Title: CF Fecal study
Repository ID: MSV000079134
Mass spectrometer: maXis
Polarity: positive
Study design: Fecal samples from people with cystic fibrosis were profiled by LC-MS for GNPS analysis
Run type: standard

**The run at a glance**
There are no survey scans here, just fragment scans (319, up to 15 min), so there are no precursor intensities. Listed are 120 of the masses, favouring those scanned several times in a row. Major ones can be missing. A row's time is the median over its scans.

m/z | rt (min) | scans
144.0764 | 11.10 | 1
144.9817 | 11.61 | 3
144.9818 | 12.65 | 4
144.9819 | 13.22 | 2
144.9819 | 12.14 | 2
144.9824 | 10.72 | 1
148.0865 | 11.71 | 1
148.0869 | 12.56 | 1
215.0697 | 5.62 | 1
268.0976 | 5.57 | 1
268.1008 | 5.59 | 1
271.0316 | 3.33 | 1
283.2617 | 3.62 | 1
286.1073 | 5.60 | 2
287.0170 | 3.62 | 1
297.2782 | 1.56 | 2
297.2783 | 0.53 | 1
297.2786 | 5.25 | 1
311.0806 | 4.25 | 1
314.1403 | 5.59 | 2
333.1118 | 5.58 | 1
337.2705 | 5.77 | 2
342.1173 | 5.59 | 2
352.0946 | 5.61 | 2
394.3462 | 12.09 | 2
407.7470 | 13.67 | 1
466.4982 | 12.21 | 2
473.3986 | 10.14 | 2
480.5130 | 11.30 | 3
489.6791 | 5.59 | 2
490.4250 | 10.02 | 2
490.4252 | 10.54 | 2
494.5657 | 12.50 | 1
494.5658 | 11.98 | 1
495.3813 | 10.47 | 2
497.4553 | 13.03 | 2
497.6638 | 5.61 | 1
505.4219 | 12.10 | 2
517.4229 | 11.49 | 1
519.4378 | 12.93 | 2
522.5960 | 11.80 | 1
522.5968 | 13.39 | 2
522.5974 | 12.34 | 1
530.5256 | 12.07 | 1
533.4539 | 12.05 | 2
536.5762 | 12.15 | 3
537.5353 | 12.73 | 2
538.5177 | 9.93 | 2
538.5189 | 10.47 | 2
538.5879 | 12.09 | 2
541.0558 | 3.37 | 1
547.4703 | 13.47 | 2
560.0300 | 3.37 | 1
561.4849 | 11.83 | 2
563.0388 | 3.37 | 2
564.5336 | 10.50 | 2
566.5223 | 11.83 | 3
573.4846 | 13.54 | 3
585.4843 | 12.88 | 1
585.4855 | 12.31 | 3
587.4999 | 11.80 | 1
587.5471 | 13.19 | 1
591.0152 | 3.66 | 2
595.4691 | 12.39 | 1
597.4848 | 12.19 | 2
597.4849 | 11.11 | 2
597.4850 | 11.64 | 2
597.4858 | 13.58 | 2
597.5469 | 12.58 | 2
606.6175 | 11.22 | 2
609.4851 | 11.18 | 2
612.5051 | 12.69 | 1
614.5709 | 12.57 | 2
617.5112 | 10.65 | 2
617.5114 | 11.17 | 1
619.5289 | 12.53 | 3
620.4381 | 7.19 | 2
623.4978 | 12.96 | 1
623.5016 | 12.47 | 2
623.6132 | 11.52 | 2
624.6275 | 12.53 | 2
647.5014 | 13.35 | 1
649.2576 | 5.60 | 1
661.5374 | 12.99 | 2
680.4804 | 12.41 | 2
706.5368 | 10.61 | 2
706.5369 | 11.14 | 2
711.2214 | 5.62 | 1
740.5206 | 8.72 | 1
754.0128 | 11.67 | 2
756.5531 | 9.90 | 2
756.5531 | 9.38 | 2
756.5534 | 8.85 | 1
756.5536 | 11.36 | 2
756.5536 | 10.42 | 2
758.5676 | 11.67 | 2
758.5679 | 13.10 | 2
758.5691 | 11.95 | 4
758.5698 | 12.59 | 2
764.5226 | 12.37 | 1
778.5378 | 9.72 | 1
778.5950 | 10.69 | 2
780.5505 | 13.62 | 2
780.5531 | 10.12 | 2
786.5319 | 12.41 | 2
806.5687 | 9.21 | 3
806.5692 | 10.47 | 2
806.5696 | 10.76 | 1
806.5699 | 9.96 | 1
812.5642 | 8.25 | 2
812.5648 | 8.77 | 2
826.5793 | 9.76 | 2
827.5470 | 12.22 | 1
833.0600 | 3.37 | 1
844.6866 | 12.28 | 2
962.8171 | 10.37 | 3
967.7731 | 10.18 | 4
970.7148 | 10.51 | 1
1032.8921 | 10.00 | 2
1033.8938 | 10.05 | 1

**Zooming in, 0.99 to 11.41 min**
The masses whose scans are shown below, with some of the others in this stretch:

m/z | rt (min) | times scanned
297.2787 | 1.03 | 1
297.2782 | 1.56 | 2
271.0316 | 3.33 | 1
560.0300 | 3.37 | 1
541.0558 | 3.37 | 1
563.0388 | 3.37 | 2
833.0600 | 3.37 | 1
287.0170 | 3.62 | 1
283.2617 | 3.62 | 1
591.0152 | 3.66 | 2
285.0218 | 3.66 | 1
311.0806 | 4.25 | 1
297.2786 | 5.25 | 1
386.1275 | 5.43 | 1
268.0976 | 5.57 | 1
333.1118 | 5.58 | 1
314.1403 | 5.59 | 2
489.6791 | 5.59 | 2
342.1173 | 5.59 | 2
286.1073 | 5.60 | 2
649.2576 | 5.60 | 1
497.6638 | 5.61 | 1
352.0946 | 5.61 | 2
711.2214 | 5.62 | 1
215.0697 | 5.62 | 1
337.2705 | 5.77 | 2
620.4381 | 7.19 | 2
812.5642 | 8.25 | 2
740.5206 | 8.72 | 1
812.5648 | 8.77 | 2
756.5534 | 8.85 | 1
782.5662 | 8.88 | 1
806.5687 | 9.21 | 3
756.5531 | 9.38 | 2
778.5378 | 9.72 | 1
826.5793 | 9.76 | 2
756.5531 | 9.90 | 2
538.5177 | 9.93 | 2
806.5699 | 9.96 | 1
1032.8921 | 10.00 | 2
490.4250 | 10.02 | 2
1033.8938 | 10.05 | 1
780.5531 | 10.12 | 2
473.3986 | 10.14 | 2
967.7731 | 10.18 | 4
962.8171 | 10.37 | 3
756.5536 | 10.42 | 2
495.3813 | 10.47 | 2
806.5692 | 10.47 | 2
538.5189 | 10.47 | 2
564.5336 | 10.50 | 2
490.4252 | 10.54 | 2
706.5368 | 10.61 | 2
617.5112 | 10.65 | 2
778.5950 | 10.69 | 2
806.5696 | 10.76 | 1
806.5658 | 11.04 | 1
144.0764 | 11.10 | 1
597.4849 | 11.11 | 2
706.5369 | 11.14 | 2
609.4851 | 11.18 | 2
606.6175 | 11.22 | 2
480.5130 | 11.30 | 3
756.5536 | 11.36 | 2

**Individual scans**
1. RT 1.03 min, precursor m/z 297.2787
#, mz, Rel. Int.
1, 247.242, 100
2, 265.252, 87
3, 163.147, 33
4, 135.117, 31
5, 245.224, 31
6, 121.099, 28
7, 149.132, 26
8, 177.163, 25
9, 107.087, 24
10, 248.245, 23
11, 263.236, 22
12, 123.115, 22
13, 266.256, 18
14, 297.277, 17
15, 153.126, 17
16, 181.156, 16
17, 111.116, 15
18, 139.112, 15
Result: Composition C19H37O2+; not identified further. (p = 1.00). Class: Fatty Acyls.
Peak assignments: 111.116: C8H15+ loss of C11H22O2; 135.117: C10H15+; 139.112: C9H15O+ loss of C10H22O; 149.132: C11H17+; 163.147: C12H19+; 247.242: C18H31+; 263.236: C18H31O+; 265.252: C18H33O+ loss of CH4O; 297.277: precursor

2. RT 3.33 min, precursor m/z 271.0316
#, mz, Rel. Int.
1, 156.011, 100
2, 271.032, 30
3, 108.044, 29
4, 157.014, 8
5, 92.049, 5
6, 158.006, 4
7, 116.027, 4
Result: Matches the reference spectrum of sulfamethizole. Formula C9H10N4O2S2, ion [M+H]+, structure Cc1nnc(NS(=O)(=O)c2ccc(N)cc2)s1.
Peak assignments: 92.049: C6H6N+ (*c1ccc(N)cc1); 108.044: C6H6NO+ loss of C3H5N3OS2; 116.027: C3H6N3S+ loss of C6H5NO2S; 156.011: C6H6NO2S+ (*S(=O)(=O)c1ccc(N)cc1); 271.032: precursor

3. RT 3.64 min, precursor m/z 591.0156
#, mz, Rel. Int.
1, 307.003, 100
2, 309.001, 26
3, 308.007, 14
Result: Composition C20H18Cl2N8NaO4S2+; not identified further. (p = 0.97)

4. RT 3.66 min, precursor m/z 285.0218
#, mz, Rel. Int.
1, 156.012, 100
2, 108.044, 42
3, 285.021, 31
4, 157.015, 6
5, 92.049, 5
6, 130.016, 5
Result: Sulfachloropyridazine, Nc1ccc(S(=O)(=O)Nc2ccc(Cl)nn2)cc1; C10H9ClN4O2S, [M+H]+. No standard was run. (p = 0.91). Class: Benzene and substituted derivatives.
Peak assignments: 92.049: C6H6N+ (*c1ccc(N)cc1); 108.044: C6H6NO+ loss of C4H4ClN3OS; 130.016: C4H5ClN3+ (*Nc1ccc(Cl)nn1); 156.012: C6H6NO2S+ (*S(=O)(=O)c1ccc(N)cc1); 285.021: precursor
Possible structures for C10H9ClN4O2S [M+H]+ (probability): 0.91 Sulfachloropyridazine, Nc1ccc(S(=O)(=O)Nc2ccc(Cl)nn2)cc1; 0.04 Sulfaclozine, Nc1ccc(S(=O)(=O)Nc2cncc(Cl)n2)cc1; 0.05 something else

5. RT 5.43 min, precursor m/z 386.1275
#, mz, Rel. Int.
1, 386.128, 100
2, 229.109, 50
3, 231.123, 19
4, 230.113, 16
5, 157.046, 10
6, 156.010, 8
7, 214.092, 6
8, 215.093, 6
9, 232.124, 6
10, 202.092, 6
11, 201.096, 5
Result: C18H20N5O3S+; most likely C18H19N5O3S as [M+H]+. No structure assigned. (p = 0.95). Class: Benzene and substituted derivatives.
Peak assignments: 215.093: C11H11N4O+ loss of C7H9NO2S; 231.123: C12H15N4O+ loss of C6H5NO2S; 386.128: precursor
Possible structures for C18H19N5O3S [M+H]+ (probability): 0.11 Nc1ccc(S(=O)(=O)Nc2nc3ccccc3nc2N2CCOCC2)cc1; 0.89 something else

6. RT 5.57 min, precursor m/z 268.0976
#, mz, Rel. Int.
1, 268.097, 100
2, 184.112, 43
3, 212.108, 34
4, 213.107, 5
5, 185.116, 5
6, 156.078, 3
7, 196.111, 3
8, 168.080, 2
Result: Composition C16H14NO3+; not identified further. (p = 0.99). Class: Coumarins and derivatives.
Peak assignments: 168.080: C12H10N+ loss of C4H4O3; 184.112: C13H14N+ loss of C3O3; 196.111: C14H14N+ loss of C2O3; 212.108: C14H14NO+ loss of C2O2; 268.097: precursor

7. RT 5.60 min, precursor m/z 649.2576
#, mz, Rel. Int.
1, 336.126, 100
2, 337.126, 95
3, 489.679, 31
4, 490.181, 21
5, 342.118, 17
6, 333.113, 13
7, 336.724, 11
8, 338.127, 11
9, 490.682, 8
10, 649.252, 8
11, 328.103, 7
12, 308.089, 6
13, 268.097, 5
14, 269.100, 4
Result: Composition C36H38N2NaO8+; not identified further. (p = 0.91).
Peak assignments: 268.097: C16H14NO3+; 308.089: C16H15NNaO4+; 328.103: C14H18NO8+; 333.113: C21H17O4+; 336.126: C23H16N2O+•; 342.118: C15H20NO8+; 649.252: precursor

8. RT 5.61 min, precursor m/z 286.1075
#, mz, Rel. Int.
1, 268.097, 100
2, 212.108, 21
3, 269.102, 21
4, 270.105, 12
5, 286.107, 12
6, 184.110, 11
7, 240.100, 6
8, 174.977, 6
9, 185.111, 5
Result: Composition C16H16NO4+; not identified further. (p = 1.00).
Peak assignments: 212.108: C14H14NO+ loss of C2H2O3; 240.100: C15H14NO2+ loss of CH2O2; 268.097: C16H14NO3+ loss of H2O; 286.107: precursor

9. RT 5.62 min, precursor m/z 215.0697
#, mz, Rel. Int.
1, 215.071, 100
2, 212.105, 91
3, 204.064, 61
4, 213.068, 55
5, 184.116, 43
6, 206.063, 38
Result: Likely calcium adduct ion: CaC8H14N3Na+. (p = 0.57)

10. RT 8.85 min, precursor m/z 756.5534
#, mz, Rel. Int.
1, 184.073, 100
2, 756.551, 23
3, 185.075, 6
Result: [M+H]+ of PC 34:3, C42H78NO8P (rule-based lipid annotation).
Peak assignments: 184.073: C5H15NO4P+; 756.551: precursor

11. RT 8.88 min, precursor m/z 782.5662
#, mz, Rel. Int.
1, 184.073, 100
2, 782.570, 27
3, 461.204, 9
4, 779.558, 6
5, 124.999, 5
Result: Probably PC 36:4, C44H80NO8P, as [M+H]+. (p = 0.82).
Peak assignments: 124.999: C2H6O4P+; 184.073: C5H15NO4P+; 782.570: precursor

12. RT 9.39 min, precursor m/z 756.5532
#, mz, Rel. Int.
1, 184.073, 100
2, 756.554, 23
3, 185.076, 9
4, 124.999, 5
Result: [M+H]+ of PC 34:3, C42H78NO8P (rule-based lipid annotation). Only the total of carbons and double bonds is known.
Peak assignments: 124.999: C2H6O4P+; 184.073: C5H15NO4P+; 756.554: precursor

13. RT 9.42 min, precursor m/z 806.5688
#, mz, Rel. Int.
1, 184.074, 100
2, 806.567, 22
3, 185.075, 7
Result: Lipid: PC 38:6 (C46H80NO8P, [M+H]+).
Peak assignments: 184.074: C5H15NO4P+

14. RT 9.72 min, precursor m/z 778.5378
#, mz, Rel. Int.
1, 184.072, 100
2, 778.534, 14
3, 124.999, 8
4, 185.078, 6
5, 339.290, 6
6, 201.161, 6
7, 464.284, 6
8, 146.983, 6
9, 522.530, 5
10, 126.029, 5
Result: C44H77NO8P+; most likely C44H76NO8P as [M+H]+. No structure assigned. (p = 0.94).
Peak assignments: 124.999: C2H6O4P+; 184.072: C5H15NO4P+; 339.290: C21H39O3+; 778.534: precursor

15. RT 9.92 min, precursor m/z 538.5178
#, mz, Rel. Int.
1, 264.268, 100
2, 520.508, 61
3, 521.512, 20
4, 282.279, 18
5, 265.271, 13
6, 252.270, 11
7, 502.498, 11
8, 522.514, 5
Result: The fragments point to ceramide: Cer 18:1;O2/16:0, C34H67NO3, [M+H]+. Double-bond positions are not determined.
Peak assignments: 264.268: C18H34N+; 282.279: C18H36NO+; 502.498: C34H64NO+ loss of 2 H2O; 520.508: C34H66NO2+ loss of H2O

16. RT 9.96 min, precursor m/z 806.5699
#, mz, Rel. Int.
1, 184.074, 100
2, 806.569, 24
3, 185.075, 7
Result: PC 38:6, C46H80NO8P, [M+H]+; phosphatidylcholine by its class-specific fragments.
Peak assignments: 184.074: C5H15NO4P+; 806.569: precursor

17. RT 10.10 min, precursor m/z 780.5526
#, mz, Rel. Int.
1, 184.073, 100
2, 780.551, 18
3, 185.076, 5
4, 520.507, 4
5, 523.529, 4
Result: Level 3: PC 36:5 | C44H78NO8P | [M+H]+. Sum composition; the individual chains are not resolved.
Peak assignments: 184.073: C5H15NO4P+; 520.507: C34H66NO2+; 780.551: precursor

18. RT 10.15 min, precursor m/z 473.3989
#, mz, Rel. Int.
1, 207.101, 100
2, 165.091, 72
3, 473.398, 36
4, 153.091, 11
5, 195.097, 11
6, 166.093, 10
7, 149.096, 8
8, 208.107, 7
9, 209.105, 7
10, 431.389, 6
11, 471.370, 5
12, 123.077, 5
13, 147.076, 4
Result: [M+H]+ of C31H52O3. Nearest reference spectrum alpha-TOCHOPHERYL ACETATE, C1Cc2c(C)c(OC(C)=O)c(C)c(C)c2OC1(C)CCCC(C)CCCC(C)CCCC(C)C; the fit is partial, so an isomer is as likely. Branching and double-bond position are not determined by this spectrum.
Peak assignments: 149.096: C10H13O+; 153.091: C9H13O2+; 165.091: C10H13O2+; 207.101: C12H15O3+; 431.389: C29H51O2+ loss of C2H2O; 473.398: precursor

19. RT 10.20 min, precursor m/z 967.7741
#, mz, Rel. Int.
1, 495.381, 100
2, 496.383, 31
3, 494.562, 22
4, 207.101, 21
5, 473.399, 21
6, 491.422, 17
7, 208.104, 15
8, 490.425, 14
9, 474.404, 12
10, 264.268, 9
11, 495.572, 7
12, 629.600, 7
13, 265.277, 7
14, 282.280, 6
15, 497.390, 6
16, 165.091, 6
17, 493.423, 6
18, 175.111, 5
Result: Comes out with scan 18, and the two masses fit one molecule, C31H52O3, as [M+H]+ there and [2M+Na]+ here. That would make the ion C62H104NaO6+.
Peak assignments: 165.091: C10H13O2+; 175.111: C12H15O+; 207.101: C12H15O3+

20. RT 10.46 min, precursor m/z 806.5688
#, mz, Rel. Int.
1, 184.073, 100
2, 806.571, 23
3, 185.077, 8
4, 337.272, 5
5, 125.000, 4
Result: C46H81NO8P+; most likely C46H80NO8P as [M+H]+. No structure assigned. (p = 0.92).
Peak assignments: 125.000: C2H6O4P+; 184.073: C5H15NO4P+; 337.272: C21H37O3+; 806.571: precursor

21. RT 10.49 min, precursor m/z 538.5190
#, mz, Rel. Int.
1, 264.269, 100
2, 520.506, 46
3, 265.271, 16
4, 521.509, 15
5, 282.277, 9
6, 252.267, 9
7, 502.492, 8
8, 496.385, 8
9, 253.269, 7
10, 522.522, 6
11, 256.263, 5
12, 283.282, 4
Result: Fragments are those of a ceramide. Mass fits Cer 18:1;O2/16:0, C34H67NO3, as [M+H]+.
Peak assignments: 252.267: C17H34N+; 256.263: C16H34NO+; 264.269: C18H34N+; 282.277: C18H36NO+; 520.506: C34H66NO2+ loss of H2O

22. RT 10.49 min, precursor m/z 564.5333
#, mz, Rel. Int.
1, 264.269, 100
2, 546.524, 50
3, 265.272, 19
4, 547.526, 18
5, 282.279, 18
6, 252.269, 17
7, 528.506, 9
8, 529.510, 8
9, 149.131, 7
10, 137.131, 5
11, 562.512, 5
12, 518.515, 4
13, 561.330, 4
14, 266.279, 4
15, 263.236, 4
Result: Fragments are those of a ceramide. Mass fits Cer 18:1;O2/18:1, C36H69NO3, as [M+H]+.
Peak assignments: 252.269: C17H34N+; 263.236: C18H31O+; 264.269: C18H34N+; 282.279: C18H36NO+; 546.524: C36H68NO2+ loss of H2O

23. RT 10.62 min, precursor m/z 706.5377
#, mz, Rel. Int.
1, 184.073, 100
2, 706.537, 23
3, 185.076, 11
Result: [M+H]+ of PC 30:0, C38H76NO8P (rule-based lipid annotation). Only the total of carbons and double bonds is known.
Peak assignments: 184.073: C5H15NO4P+; 706.537: precursor

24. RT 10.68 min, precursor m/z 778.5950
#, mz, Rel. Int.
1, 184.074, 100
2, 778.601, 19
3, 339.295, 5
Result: C42H85NO9P+; most likely C42H84NO9P as [M+H]+. No structure assigned. This scan alone may not settle the call. (p = 0.70).
Peak assignments: 184.074: C5H15NO4P+; 778.601: precursor

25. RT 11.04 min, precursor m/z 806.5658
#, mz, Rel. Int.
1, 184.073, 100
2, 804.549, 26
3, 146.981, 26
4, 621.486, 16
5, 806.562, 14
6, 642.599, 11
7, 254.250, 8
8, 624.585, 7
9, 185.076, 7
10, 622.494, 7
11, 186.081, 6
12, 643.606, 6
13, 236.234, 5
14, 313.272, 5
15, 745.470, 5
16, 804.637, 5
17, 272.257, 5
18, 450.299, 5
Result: C46H81NO8P+; most likely C46H80NO8P as [M+H]+. No structure assigned. (p = 0.90).
Peak assignments: 184.073: C5H15NO4P+; 272.257: C16H34NO2+; 313.272: C19H37O3+; 450.299: C22H45NO6P+; 806.562: precursor

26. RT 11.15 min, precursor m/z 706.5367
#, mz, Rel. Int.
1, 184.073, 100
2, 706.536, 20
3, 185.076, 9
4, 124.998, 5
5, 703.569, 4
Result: Fragments are those of a phosphatidylcholine. Mass fits PC 30:0, C38H76NO8P, as [M+H]+.
Peak assignments: 184.073: C5H15NO4P+; 706.536: precursor

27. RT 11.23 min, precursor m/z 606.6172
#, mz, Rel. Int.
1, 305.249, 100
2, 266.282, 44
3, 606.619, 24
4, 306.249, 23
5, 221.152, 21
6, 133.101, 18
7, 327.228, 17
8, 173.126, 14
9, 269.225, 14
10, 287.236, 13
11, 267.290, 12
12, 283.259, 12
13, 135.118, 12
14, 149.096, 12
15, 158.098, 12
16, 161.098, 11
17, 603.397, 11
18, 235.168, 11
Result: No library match. No confident formula. Fragments with one fitting formula: 135.118 C10H15+, 133.101 C10H13+.

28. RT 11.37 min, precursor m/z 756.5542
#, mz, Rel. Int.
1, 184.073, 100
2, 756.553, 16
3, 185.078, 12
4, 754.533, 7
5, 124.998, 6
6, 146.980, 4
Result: C42H79NO8P+; most likely C42H78NO8P as [M+H]+. No structure assigned. (p = 0.98).
Peak assignments: 184.073: C5H15NO4P+; 756.553: precursor

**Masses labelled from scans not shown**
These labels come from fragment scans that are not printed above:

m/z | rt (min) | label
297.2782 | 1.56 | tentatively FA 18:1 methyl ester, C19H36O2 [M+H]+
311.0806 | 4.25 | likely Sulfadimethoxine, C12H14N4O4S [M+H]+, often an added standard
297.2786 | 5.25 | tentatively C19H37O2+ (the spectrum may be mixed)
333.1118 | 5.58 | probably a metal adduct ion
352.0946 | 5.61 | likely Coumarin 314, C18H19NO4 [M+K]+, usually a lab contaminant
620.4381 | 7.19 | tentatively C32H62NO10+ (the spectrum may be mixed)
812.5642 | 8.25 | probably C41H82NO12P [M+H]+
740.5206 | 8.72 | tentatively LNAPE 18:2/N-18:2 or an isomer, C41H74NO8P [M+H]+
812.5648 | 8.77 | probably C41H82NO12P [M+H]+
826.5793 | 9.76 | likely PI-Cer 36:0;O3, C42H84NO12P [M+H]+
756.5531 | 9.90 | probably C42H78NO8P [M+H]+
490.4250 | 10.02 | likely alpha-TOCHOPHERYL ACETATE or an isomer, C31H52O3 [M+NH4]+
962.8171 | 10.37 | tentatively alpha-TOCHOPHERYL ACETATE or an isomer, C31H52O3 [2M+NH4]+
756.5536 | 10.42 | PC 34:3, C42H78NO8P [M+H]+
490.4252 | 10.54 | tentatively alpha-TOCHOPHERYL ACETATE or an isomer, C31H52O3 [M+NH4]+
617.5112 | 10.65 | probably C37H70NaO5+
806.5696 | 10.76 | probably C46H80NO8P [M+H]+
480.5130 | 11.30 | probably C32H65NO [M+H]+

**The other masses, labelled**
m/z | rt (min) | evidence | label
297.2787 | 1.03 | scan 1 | C19H37O2+
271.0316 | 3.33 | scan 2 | putatively sulfamethizole, C9H10N4O2S2 [M+H]+, often an added standard
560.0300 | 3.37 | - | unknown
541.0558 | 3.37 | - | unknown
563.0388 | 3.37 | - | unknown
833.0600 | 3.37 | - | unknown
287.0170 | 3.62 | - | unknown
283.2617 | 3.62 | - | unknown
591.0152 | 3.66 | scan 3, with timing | probably [2M+Na]+ of the molecule that gives 285.0218 (Sulfachloropyridazine), often an added standard
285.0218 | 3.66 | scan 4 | Sulfachloropyridazine, C10H9ClN4O2S [M+H]+, often an added standard
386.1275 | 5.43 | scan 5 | probably C18H19N5O3S [M+H]+
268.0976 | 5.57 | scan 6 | C16H14NO3+
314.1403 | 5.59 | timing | probably [M+H]+ of the molecule that gives 352.0946 (likely Coumarin 314), usually a lab contaminant
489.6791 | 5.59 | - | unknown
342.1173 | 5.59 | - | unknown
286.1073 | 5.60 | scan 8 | C16H16NO4+
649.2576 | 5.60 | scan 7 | C36H38N2NaO8+
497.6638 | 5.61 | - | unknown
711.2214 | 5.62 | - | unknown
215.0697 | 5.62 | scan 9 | probably a calcium adduct ion
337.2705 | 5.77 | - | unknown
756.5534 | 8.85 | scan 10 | PC 34:3, C42H78NO8P [M+H]+
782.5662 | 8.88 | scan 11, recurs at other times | likely PC 36:4, C44H80NO8P [M+H]+ (perhaps background, or a peak's tail)
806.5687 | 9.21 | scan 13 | PC 38:6, C46H80NO8P [M+H]+
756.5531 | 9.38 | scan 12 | PC 34:3, C42H78NO8P [M+H]+
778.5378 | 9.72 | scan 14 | probably C44H76NO8P [M+H]+
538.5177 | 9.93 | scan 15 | Cer 18:1;O2/16:0, C34H67NO3 [M+H]+
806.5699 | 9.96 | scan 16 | PC 38:6, C46H80NO8P [M+H]+
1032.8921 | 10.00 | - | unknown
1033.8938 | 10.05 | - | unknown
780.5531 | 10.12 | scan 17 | PC 36:5, C44H78NO8P [M+H]+
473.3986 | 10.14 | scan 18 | tentatively alpha-TOCHOPHERYL ACETATE or an isomer, C31H52O3 [M+H]+
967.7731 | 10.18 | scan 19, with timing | probably [2M+Na]+ of the molecule that gives 473.3986 (tentatively alpha-TOCHOPHERYL ACETATE or an isomer)
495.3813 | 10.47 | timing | probably [M+Na]+ of the molecule that gives 490.4252 (tentatively alpha-TOCHOPHERYL ACETATE or an isomer)
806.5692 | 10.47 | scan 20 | probably C46H80NO8P [M+H]+
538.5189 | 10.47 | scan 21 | Cer 18:1;O2/16:0, C34H67NO3 [M+H]+
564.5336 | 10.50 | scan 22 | Cer 18:1;O2/18:1, C36H69NO3 [M+H]+
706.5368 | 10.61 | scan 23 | PC 30:0, C38H76NO8P [M+H]+
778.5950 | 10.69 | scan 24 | probably C42H84NO9P [M+H]+
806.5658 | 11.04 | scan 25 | probably C46H80NO8P [M+H]+
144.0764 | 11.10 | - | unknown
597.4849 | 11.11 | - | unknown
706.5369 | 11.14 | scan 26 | PC 30:0, C38H76NO8P [M+H]+
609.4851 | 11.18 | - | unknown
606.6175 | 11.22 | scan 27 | unknown
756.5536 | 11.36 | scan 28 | probably C42H78NO8P [M+H]+

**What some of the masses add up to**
- At 3.66 min, 2 masses probably come from one molecule, Sulfachloropyridazine (C10H9ClN4O2S), often an added standard: 285.0218 [M+H]+ and 591.0152 [2M+Na]+.
- At 5.61 min, 2 masses probably come from one molecule, likely Coumarin 314 (C18H19NO4), usually a lab contaminant: 352.0946 [M+K]+ and 314.1403 [M+H]+.
- At 10.14 min, 2 masses probably come from one molecule, tentatively alpha-TOCHOPHERYL ACETATE or an isomer (C31H52O3): 473.3986 [M+H]+ and 967.7731 [2M+Na]+.
- At 10.54 min, 2 masses probably come from one molecule, tentatively alpha-TOCHOPHERYL ACETATE or an isomer (C31H52O3): 490.4252 [M+NH4]+ and 495.3813 [M+Na]+.